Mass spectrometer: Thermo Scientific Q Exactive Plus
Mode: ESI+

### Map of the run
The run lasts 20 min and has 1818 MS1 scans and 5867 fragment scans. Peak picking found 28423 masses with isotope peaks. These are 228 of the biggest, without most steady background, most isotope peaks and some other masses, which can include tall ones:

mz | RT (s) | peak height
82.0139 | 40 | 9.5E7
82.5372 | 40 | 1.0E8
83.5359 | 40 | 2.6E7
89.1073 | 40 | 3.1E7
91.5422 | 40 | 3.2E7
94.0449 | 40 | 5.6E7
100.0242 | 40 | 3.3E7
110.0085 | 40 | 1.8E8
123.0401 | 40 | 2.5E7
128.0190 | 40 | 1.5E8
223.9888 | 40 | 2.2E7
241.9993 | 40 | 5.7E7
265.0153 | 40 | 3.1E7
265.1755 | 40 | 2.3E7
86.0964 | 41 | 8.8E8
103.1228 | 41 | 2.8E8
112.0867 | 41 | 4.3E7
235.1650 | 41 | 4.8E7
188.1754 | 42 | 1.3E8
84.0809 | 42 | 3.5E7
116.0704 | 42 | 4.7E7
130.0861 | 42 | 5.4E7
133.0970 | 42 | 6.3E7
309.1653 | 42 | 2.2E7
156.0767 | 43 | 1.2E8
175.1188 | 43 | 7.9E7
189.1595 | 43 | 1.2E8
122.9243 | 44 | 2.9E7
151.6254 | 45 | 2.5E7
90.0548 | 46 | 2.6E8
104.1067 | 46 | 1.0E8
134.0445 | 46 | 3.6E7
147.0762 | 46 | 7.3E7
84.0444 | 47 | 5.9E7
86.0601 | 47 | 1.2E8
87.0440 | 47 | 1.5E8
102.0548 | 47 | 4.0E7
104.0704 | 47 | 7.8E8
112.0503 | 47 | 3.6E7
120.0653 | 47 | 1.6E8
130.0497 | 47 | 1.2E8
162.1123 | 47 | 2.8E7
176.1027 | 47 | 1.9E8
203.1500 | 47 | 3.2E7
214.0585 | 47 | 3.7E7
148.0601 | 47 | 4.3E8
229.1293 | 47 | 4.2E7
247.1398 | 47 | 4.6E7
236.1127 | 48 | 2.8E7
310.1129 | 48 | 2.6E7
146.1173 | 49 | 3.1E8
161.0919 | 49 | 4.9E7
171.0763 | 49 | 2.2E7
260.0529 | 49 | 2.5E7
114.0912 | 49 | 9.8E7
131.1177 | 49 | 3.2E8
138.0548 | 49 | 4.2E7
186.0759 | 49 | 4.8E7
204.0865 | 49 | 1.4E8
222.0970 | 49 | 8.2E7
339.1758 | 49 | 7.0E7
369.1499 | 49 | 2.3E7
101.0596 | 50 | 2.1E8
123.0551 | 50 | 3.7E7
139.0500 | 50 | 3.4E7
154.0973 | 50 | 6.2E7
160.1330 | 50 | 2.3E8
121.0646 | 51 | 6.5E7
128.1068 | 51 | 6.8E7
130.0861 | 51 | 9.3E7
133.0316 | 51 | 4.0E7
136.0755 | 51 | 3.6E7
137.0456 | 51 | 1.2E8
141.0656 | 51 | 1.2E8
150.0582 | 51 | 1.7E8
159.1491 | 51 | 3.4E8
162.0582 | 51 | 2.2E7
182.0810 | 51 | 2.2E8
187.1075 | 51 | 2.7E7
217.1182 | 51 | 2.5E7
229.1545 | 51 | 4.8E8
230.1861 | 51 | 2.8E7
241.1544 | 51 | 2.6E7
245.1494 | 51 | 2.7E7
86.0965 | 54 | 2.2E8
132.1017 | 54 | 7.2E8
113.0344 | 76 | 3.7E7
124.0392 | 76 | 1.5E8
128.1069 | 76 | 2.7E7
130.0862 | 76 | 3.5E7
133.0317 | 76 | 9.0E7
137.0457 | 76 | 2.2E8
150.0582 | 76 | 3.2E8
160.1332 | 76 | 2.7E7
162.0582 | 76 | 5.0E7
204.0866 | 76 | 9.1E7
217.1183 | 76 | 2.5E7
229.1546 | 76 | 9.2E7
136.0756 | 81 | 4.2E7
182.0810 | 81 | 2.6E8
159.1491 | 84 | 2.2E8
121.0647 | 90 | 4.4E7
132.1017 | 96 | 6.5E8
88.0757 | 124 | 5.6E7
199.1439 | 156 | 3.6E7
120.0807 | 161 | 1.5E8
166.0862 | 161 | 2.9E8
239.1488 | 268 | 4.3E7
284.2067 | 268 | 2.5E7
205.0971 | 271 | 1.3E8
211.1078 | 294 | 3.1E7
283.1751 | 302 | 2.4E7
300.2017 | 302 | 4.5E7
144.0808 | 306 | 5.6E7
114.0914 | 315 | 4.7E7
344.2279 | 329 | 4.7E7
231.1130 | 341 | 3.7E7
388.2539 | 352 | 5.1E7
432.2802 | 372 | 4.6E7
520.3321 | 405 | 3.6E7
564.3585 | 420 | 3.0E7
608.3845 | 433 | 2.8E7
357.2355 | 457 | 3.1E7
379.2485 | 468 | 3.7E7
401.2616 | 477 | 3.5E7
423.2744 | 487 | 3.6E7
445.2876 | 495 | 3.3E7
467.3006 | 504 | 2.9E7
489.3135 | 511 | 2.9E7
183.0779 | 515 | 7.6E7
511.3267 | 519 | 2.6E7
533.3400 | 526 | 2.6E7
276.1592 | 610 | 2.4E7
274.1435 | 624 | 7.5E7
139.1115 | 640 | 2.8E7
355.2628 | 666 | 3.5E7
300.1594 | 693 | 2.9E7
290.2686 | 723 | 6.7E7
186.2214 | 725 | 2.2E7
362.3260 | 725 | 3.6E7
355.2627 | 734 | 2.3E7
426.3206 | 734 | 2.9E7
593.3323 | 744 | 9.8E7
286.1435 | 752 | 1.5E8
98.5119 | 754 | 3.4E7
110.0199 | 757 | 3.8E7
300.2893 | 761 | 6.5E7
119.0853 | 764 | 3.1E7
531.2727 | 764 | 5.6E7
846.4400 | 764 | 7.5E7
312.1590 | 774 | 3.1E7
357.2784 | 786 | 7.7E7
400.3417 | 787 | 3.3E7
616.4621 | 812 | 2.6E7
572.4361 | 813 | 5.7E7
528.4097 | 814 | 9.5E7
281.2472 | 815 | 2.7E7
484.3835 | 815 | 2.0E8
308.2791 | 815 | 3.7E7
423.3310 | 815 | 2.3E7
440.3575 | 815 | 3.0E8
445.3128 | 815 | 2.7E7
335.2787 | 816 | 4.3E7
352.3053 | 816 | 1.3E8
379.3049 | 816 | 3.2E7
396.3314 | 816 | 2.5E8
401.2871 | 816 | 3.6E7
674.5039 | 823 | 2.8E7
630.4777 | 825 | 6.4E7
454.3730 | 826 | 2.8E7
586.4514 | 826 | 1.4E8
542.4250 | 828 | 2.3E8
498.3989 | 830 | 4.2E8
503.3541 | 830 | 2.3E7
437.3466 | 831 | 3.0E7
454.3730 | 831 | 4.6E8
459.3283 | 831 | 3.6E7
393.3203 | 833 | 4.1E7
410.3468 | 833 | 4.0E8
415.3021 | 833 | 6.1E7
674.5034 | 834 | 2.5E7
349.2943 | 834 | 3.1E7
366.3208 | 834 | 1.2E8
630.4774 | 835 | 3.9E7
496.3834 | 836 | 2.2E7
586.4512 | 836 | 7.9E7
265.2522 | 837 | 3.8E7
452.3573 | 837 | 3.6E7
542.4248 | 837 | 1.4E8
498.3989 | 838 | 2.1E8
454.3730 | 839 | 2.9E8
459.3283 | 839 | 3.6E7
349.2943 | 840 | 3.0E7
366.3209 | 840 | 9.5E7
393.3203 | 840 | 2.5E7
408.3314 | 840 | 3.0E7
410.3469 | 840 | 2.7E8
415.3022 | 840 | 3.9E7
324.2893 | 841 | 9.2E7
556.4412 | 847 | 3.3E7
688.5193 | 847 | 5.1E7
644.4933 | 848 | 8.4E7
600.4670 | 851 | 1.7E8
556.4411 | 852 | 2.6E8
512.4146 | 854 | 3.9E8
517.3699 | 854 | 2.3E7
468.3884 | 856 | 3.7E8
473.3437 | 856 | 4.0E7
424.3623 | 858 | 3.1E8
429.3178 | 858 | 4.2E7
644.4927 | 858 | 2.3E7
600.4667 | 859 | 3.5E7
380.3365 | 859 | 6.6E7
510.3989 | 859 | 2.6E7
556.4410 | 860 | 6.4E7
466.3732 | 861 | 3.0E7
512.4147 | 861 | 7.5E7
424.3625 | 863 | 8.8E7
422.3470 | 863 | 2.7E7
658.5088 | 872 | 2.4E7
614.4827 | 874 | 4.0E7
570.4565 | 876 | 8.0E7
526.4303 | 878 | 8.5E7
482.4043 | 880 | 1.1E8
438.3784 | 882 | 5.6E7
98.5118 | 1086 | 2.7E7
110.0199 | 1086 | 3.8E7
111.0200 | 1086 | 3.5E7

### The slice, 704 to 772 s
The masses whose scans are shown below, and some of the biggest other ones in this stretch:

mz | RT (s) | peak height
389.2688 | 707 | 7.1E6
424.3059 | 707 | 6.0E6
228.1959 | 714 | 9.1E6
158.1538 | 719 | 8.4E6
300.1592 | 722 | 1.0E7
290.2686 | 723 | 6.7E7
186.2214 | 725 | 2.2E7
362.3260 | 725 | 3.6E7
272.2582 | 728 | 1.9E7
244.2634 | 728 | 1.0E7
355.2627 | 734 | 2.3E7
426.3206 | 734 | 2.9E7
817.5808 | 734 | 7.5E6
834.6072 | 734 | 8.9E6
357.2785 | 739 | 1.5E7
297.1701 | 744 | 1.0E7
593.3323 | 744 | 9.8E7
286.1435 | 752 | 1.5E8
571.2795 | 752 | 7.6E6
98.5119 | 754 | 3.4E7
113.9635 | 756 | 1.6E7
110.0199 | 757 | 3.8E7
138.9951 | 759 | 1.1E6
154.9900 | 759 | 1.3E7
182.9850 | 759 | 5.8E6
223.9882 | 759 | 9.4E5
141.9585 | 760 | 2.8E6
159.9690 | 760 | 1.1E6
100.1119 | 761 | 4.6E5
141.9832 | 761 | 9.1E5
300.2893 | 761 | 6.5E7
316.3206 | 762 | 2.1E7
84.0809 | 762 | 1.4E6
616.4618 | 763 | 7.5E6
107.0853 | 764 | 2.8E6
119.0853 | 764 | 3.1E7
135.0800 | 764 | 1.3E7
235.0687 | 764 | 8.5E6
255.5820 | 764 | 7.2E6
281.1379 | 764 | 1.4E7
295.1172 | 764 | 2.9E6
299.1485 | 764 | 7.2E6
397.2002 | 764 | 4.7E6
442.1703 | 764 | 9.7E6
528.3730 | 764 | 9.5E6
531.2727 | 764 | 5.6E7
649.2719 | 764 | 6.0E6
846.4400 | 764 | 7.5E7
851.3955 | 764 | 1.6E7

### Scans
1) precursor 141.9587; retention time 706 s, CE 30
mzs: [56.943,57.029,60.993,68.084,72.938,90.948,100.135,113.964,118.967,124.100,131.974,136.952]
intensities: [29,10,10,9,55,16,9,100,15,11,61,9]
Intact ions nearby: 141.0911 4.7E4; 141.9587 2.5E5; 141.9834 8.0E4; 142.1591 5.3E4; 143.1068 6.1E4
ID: Likely inorganic or metal-containing ion.

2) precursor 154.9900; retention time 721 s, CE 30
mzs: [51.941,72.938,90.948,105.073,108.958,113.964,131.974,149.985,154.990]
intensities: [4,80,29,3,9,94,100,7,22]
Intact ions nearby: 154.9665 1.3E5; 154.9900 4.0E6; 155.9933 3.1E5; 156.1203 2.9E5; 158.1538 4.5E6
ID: Likely inorganic or metal-containing ion.

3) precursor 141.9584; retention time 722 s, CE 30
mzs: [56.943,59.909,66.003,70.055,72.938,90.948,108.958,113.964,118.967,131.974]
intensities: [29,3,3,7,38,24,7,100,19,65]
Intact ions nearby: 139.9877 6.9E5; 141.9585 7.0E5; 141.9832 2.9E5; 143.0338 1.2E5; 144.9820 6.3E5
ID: Likely inorganic or metal-containing ion.

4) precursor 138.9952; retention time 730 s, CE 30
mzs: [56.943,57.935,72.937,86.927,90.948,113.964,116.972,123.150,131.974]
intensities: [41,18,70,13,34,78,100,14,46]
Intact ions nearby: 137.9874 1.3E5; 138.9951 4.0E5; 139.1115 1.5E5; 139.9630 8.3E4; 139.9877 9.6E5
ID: Likely inorganic or metal-containing ion.

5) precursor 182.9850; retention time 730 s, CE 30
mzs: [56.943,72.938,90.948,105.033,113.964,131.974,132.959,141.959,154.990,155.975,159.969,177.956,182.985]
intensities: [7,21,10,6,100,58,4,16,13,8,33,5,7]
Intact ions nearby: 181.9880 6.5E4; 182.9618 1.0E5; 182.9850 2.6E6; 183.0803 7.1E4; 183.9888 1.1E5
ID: Likely inorganic or metal-containing ion.

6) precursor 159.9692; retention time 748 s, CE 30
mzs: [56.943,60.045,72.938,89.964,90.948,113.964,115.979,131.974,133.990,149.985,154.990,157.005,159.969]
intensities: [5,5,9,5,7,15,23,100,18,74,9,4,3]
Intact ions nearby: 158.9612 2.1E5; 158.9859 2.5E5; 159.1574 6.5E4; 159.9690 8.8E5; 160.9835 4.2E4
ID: Likely inorganic or metal-containing ion.

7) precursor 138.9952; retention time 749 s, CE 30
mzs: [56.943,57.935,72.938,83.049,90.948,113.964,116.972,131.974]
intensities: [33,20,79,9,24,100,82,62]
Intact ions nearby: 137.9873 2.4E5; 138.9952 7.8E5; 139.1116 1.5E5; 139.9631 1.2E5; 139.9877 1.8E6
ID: Likely inorganic or metal-containing ion.

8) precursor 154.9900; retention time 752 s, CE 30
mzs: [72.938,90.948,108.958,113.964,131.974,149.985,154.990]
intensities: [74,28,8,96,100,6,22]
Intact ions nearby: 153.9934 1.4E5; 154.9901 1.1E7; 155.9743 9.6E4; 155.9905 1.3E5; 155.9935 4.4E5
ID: Likely inorganic or metal-containing ion.

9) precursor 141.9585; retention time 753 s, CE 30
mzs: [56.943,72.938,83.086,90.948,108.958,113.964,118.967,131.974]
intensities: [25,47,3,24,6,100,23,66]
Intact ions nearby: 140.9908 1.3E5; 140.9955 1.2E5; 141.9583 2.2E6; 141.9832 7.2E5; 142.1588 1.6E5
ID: Likely inorganic or metal-containing ion.

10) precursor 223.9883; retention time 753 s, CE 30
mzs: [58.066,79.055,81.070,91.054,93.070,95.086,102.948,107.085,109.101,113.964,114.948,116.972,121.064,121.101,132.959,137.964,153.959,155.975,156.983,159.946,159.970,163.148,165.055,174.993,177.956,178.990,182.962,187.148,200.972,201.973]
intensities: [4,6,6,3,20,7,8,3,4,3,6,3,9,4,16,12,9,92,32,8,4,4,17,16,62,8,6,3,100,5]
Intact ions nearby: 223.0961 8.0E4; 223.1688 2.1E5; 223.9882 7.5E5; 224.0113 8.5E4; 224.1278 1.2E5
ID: Likely inorganic or metal-containing ion.

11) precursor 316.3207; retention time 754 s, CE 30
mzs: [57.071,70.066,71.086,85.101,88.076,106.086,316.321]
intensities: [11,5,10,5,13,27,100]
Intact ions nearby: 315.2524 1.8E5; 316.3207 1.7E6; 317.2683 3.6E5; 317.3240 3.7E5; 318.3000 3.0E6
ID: The ion is C19H42NO2+.
Fragment ions: m/z 316.321 C19H42NO2+ (precursor); m/z 85.101 C6H13+; m/z 71.086 C5H11+; m/z 57.071 C4H9+

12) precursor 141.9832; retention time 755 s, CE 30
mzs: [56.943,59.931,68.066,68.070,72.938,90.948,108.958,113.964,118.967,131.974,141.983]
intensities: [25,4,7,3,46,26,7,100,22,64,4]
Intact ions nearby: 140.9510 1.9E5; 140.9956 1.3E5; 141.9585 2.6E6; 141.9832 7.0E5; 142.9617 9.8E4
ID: Likely inorganic or metal-containing ion. The spectrum may be mixed.

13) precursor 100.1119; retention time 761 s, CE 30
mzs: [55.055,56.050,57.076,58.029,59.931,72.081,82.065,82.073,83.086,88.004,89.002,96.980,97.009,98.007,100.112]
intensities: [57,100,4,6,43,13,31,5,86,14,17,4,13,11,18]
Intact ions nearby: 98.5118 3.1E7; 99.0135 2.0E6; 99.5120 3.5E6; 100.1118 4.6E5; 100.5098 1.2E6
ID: C6H14N+; most likely C6H13N as [M+H]+. No structure assigned. This scan alone may not settle the call. The spectrum may be mixed.
Ranked candidates for C6H13N [M+H]+: Cyclohexylamine, NC1CCCCC1 0.38; CC1CCCCN1 0.04; something else 0.58
Fragment ions: m/z 100.112 C6H14N+ (precursor); m/z 83.086 C6H11+ (NH3 lost); m/z 72.081 C4H10N+ (C2H4 lost); m/z 56.050 C3H6N+ (C3H8 lost); m/z 55.055 C4H7+ (C2H7N lost)

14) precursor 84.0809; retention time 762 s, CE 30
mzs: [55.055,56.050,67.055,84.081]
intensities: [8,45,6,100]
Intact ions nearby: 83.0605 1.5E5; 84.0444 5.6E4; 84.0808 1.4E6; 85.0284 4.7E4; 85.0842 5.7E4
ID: The ion is C5H10N+.
Ranked candidates: Prolinol, OCC1CCCN1 as [M+H-H2O]+ 0.21; piperidin-3-ol, OC1CCCNC1 as [M+H-H2O]+ 0.10; Tetrahydropyridine, C1=CNCCC1 as [M+H]+ 0.05; something else 0.64
Fragment ions: m/z 84.081 C5H10N+ (precursor); m/z 56.050 C3H6N+ (C2H4 lost); m/z 55.055 C4H7+ (CH3N lost)

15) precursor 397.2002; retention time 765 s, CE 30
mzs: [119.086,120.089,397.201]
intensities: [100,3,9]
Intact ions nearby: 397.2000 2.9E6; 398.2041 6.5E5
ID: The ion is C24H29O5+.
Ranked candidates for C24H30O6 [M+H-H2O]+: Dimethyldibenzylidene sorbitol, Cc1ccc(C2OC3COC(c4ccc(C)c(C)c4)OC3C(C(O)CO)O2)cc1C 0.21; Cc1ccc(C)c(C2OC3COC(c4cc(C)ccc4C)OC3C(C(O)CO)O2)c1 0.07; something else 0.72
Fragment ions: m/z 397.201 C24H29O5+ (precursor); m/z 119.086 C9H11+

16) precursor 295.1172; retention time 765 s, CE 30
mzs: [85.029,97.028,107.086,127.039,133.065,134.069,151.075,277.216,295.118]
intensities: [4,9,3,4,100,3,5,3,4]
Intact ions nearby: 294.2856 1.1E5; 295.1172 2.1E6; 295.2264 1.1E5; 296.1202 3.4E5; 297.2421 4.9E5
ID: The ion is C15H19O6+.
Fragment ions: m/z 295.118 C15H19O6+ (precursor); m/z 151.075 C9H11O2+ (C6H8O4 lost); m/z 133.065 C9H9O+ (C6H10O5 lost); m/z 127.039 C6H7O3+ (C9H12O3 lost); m/z 97.028 C5H5O2+ (C10H14O4 lost)

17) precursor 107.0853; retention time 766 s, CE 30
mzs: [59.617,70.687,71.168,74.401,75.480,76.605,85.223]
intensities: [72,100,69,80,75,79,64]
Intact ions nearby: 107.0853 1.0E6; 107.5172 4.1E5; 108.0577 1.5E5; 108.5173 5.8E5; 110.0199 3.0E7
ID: The ion is C8H11+. Possibly formed in the source. Much of the strong signal is not assigned to this ion.

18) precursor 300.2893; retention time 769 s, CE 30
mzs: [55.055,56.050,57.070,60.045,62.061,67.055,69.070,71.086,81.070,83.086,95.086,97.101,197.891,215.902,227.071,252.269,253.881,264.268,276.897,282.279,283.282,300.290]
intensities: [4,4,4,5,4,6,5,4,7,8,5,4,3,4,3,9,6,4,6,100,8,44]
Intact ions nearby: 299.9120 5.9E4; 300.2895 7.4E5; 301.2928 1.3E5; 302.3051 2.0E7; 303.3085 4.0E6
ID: C18H38NO2+; most likely C18H37NO2 as [M+H]+. No structure assigned.
Fragment ions: m/z 300.290 C18H38NO2+ (precursor); m/z 282.279 C18H36NO+ (H2O lost); m/z 264.268 C18H34N+ (2 H2O lost); m/z 252.269 C17H34N+ (CH4O2 lost); m/z 97.101 C7H13+; m/z 95.086 C7H11+; m/z 83.086 C6H11+; m/z 81.070 C6H9+; m/z 69.070 C5H9+; m/z 67.055 C5H7+; m/z 60.045 C2H6NO+; m/z 57.070 C4H9+; m/z 56.050 C3H6N+

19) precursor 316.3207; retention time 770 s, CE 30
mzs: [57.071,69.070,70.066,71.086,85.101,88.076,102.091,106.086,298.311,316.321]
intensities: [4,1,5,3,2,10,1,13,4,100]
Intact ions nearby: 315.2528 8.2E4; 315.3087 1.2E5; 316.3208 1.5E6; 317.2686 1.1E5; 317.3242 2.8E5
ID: The ion is C19H42NO2+.
Fragment ions: m/z 316.321 C19H42NO2+ (precursor); m/z 298.311 C19H40NO+ (H2O lost); m/z 85.101 C6H13+; m/z 71.086 C5H11+; m/z 69.070 C5H9+; m/z 57.071 C4H9+

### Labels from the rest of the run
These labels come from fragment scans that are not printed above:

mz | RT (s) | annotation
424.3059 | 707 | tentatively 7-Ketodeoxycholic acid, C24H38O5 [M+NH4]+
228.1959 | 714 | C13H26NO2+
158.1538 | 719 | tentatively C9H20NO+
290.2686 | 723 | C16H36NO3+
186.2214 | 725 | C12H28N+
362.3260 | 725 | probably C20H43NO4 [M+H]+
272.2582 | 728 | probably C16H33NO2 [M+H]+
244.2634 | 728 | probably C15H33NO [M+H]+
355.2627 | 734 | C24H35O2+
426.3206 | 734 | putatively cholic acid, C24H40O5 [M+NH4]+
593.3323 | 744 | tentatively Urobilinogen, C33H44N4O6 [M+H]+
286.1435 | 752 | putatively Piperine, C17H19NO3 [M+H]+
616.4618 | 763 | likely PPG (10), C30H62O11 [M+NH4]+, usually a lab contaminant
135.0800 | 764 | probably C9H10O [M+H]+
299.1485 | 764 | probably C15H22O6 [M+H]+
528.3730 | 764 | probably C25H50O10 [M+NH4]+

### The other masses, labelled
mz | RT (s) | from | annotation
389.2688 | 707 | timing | probably [M+H-H2O]+ of the molecule that gives 424.3059 (tentatively 7-Ketodeoxycholic acid)
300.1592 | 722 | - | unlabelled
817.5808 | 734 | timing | probably [2M+H]+ of the molecule that gives 426.3206 (putatively cholic acid)
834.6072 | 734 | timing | probably [2M+NH4]+ of the molecule that gives 426.3206 (putatively cholic acid)
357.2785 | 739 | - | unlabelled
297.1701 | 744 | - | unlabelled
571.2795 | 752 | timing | probably [2M+H]+ of the molecule that gives 286.1435 (putatively Piperine)
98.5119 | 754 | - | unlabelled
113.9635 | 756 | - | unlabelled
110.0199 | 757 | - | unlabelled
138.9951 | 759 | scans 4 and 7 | probably an inorganic or metal-containing ion
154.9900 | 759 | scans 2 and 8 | probably an inorganic or metal-containing ion
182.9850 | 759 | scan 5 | probably an inorganic or metal-containing ion
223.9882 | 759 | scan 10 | probably an inorganic or metal-containing ion
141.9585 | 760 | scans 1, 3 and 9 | probably an inorganic or metal-containing ion
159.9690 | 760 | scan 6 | probably an inorganic or metal-containing ion
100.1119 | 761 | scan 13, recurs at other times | probably C6H13N [M+H]+ (the spectrum may be mixed) (perhaps background, or a peak's tail)
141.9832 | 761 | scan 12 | probably an inorganic or metal-containing ion
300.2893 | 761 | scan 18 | probably C18H37NO2 [M+H]+
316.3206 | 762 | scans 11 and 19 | C19H42NO2+
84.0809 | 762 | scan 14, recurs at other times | C5H10N+ (perhaps background, or a peak's tail)
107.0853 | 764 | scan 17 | probably C8H11+ (the spectrum may be mixed)
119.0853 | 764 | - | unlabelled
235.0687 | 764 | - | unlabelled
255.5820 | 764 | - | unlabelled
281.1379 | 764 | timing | probably [M+H-H2O]+ of the molecule that gives 299.1485 (C15H22O6)
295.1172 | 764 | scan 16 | C15H19O6+
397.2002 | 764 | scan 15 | C24H29O5+
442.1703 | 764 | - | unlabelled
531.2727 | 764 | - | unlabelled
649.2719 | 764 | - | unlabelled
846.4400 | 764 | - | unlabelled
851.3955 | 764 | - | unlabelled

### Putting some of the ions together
- At 707 s, 2 masses probably come from one molecule, tentatively 7-Ketodeoxycholic acid (C24H38O5): 424.3059 [M+NH4]+ and 389.2688 [M+H-H2O]+.
- At 734 s, 3 masses probably come from one molecule, putatively cholic acid (C24H40O5): 426.3206 [M+NH4]+, 817.5808 [2M+H]+ and 834.6072 [2M+NH4]+.
- At 752 s, 2 masses probably come from one molecule, putatively Piperine (C17H19NO3): 286.1435 [M+H]+ and 571.2795 [2M+H]+.
- At 764 s, 2 masses probably come from one molecule, C15H22O6: 299.1485 [M+H]+ and 281.1379 [M+H-H2O]+.